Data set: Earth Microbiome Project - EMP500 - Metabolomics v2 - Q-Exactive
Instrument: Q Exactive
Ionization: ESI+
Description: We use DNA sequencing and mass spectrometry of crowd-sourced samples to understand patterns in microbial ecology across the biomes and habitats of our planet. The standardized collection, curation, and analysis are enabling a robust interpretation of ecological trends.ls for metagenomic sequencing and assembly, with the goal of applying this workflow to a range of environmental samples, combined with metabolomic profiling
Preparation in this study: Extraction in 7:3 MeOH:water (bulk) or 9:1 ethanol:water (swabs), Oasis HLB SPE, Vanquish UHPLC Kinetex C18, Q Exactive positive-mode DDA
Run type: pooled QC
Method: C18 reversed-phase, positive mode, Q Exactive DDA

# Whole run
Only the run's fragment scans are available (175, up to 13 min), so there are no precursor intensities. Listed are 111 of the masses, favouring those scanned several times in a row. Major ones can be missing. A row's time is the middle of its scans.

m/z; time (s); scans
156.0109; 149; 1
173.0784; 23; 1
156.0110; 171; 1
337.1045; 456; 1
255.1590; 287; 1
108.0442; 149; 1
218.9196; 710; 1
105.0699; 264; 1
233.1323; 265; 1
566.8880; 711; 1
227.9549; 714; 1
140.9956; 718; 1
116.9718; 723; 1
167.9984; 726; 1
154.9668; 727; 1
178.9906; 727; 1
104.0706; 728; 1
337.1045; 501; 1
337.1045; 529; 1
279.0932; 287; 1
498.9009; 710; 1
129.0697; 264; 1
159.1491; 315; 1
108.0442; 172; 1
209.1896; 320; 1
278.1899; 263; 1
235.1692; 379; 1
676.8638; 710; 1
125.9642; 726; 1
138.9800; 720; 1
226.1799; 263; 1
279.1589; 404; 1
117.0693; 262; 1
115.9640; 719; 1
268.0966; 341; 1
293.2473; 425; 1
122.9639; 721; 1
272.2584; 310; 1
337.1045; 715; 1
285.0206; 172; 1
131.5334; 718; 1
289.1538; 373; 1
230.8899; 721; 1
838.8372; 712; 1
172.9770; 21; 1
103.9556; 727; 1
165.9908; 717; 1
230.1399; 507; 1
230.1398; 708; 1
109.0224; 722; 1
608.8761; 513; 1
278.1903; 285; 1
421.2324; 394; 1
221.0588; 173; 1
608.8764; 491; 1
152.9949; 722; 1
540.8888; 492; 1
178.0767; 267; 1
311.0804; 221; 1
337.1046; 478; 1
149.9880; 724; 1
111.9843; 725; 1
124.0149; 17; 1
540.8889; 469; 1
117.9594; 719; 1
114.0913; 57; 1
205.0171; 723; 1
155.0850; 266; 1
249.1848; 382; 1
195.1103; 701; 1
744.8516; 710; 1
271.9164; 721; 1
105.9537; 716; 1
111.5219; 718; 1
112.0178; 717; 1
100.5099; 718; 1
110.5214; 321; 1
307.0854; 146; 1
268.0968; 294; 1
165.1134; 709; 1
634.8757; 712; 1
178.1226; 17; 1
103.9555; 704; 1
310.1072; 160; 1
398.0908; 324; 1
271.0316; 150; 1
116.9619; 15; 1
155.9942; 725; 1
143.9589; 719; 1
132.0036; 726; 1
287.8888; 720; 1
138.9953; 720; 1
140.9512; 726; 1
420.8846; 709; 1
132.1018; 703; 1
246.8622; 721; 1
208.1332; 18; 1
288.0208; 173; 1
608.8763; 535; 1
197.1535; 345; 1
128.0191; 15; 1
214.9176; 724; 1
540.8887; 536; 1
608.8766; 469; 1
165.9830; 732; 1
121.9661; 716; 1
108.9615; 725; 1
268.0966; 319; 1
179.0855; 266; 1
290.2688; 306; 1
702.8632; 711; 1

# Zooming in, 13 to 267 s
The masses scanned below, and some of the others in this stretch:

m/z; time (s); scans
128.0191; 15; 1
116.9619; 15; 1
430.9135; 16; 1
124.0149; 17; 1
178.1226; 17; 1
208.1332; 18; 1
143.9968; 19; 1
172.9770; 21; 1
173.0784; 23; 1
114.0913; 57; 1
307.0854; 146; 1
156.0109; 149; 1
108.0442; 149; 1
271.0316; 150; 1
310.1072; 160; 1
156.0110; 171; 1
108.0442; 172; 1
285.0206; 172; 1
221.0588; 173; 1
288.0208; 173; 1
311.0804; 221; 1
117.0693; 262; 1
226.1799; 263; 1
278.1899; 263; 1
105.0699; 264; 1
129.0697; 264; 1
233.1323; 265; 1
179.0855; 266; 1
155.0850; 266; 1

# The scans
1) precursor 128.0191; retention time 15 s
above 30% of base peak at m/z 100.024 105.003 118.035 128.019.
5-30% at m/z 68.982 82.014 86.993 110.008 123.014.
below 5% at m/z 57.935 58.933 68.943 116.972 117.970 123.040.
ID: Reads as magnesium adduct ion (MgC3H6NO3+).

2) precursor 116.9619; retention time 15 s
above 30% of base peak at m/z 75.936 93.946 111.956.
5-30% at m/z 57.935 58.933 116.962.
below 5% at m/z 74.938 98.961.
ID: Reads as inorganic or metal-containing ion.

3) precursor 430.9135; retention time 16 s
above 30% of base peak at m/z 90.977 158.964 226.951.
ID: Reads as salt cluster ion.

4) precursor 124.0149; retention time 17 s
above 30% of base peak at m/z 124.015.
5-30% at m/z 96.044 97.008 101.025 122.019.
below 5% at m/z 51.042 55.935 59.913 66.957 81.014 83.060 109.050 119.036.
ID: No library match. No formula scored well.

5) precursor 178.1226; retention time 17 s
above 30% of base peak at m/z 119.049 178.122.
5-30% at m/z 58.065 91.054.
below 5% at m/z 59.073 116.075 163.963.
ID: Ion formula C11H16NO+; adduct and structure open. Class: Benzene and substituted derivatives.
Chance of each structure for C11H16NO [M]+:
  (3-formylphenyl)methyl-trimethylazanium, C[N+](C)(C)Cc1cccc(C=O)c1: 34%
  (2-formylphenyl)methyl-trimethylazanium, C[N+](C)(C)Cc1ccccc1C=O: 27%
  trimethyl(phenacyl)azanium, C[N+](C)(C)CC(=O)c1ccccc1: 16%
  (4-formylphenyl)methyl-trimethylazanium, C[N+](C)(C)Cc1ccc(C=O)cc1: 4%
  other: 19%

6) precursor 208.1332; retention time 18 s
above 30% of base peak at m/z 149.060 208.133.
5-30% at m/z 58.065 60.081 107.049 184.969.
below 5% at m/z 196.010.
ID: Ion formula C12H18NO2+; adduct and structure open.

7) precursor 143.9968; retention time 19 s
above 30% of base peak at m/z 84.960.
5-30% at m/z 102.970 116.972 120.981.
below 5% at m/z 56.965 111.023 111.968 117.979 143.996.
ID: Reads as inorganic or metal-containing ion.

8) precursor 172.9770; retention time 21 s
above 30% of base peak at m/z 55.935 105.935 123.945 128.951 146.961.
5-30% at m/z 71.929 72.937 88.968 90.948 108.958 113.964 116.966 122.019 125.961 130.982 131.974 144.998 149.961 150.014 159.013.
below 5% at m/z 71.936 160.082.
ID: Reads as inorganic or metal-containing ion.

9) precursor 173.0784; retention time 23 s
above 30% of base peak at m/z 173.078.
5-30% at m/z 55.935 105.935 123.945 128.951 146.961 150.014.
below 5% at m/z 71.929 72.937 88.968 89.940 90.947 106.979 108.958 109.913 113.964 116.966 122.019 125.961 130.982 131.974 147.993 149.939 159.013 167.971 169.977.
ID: Ion formula C6H14NaO4+; adduct and structure open. This ion alone may not settle the call.

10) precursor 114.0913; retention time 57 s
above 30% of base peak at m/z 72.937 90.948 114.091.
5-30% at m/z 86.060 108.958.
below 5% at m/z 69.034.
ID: Ion formula probably C6H12NO+.

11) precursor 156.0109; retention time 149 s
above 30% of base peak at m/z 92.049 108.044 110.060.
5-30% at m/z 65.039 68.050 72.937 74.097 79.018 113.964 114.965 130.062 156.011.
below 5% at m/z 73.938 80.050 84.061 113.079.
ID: Sulfanilic acid, Nc1ccc(S(=O)(=O)O)cc1; C6H7NO3S, [M+H-H2O]+. No standard was run. Class: Benzene and substituted derivatives.
Chance of each structure for C6H7NO3S [M+H-H2O]+:
  Sulfanilic acid, Nc1ccc(S(=O)(=O)O)cc1: 96%
  other: 4%

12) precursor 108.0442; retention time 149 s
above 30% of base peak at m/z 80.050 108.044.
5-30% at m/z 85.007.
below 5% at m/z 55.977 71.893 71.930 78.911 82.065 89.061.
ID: Ion formula C6H6NO+; adduct and structure open. May be an in-source fragment.

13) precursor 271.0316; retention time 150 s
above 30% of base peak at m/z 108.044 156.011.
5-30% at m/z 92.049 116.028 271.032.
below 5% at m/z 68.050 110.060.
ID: [M+H]+, C9H10N4O2S2, Cc1nnc(NS(=O)(=O)c2ccc(N)cc2)s1, sulfamethizole [level 2] Isomers are not excluded. Belongs to Benzenoids / Benzene and substituted derivatives.

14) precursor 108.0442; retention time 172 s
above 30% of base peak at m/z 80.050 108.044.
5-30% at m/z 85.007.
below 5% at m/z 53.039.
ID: C6H6NO+; most likely C6H5NO as [M+H]+. No structure assigned.
Chance of each structure for C6H5NO [M+H]+:
  Pyridine-3-carbaldehyde, O=Cc1cccnc1: 35%
  Pyridine-2-carbaldehyde, O=Cc1ccccn1: 9%
  Pyridine-4-carbaldehyde, O=Cc1ccncc1: 4%
  other: 52%

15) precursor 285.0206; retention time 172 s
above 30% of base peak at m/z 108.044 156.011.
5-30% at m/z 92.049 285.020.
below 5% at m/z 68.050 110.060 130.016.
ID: C10H9ClN4O2S, seen as [M+H]+. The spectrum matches Sulfachloropyridazine, Nc1ccc(S(=O)(=O)Nc2ccc(Cl)nn2)cc1 (MSI level 2). (Benzene and substituted derivatives)

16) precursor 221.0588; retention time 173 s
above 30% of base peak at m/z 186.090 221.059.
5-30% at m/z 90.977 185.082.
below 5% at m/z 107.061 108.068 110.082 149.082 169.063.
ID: C10H10ClN4+; most likely C10H9ClN4 as [M+H]+. No structure assigned.
Chance of each structure for C10H9ClN4 [M+H]+:
  4-N-(6-chloropyridazin-3-yl)benzene-1,4-diamine, Nc1ccc(Nc2ccc(Cl)nn2)cc1: 29%
  4-N-(5-chloropyrimidin-2-yl)benzene-1,4-diamine, Nc1ccc(Nc2ncc(Cl)cn2)cc1: 4%
  Nc1ccc(Nc2nccc(Cl)n2)cc1 (in silico): 3%
  other: 64%

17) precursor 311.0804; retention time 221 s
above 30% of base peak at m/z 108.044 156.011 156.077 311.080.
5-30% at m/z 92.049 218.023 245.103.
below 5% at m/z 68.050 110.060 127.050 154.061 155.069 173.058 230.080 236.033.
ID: [M+H]+ of Sulfadimethoxine (C12H14N4O4S); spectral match. COc1cc(NS(=O)(=O)c2ccc(N)cc2)nc(OC)n1 Ambiguous: Sulfadoxine (COc1ncnc(NS(=O)(=O)c2ccc(N)cc2)c1OC) fits too. Belongs to Benzenoids > Benzene and substituted derivatives.

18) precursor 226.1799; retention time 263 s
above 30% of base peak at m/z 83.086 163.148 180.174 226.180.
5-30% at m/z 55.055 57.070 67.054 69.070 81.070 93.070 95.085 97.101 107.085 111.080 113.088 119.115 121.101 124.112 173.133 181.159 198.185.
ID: Ion formula C13H24NO2+; adduct and structure open.

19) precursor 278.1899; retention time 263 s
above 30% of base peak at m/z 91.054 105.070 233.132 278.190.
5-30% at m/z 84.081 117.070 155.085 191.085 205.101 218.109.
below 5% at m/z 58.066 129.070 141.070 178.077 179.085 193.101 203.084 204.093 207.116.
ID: Putatively Amitriptyline (C20H23N, [M+H]+): CN(C)CCC=C1c2ccccc2CCc2ccccc21. Class: Benzenoids / Dibenzocycloheptenes.

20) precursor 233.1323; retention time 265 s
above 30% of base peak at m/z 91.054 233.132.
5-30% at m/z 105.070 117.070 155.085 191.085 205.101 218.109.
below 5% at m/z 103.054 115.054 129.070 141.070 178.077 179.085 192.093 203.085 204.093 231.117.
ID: Ion formula C18H17+; adduct and structure open.

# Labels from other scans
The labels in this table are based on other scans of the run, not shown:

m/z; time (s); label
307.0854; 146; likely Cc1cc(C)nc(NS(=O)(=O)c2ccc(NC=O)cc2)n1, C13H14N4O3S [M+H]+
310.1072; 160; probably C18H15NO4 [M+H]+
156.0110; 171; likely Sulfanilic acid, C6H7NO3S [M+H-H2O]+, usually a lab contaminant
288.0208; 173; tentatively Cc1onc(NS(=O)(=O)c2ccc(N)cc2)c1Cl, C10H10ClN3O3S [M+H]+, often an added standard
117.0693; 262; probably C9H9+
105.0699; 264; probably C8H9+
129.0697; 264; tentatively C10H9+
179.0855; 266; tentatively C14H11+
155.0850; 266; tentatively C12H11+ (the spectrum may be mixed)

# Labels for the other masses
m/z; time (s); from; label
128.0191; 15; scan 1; probably a magnesium adduct ion
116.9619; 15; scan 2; probably an inorganic or metal-containing ion
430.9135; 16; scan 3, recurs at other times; probably a salt cluster ion (perhaps background, or a peak's tail)
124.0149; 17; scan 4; unknown
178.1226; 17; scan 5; C11H16NO+
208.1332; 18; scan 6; C12H18NO2+
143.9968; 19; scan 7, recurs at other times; probably an inorganic or metal-containing ion (perhaps background, or a peak's tail)
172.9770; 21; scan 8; probably an inorganic or metal-containing ion
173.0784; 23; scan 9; probably C6H14NaO4+
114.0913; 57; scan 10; tentatively C6H12NO+
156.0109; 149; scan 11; Sulfanilic acid, C6H7NO3S [M+H-H2O]+, usually a lab contaminant
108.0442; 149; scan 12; C6H6NO+
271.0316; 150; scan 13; putatively sulfamethizole, C9H10N4O2S2 [M+H]+, often an added standard
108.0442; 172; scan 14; probably C6H5NO [M+H]+
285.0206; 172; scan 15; putatively Sulfachloropyridazine, C10H9ClN4O2S [M+H]+, often an added standard
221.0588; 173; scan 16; probably C10H9ClN4 [M+H]+
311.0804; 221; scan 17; putatively Sulfadimethoxine or an isomer, C12H14N4O4S [M+H]+, often an added standard
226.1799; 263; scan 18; C13H24NO2+
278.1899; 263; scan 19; putatively Amitriptyline, C20H23N [M+H]+
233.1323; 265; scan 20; C18H17+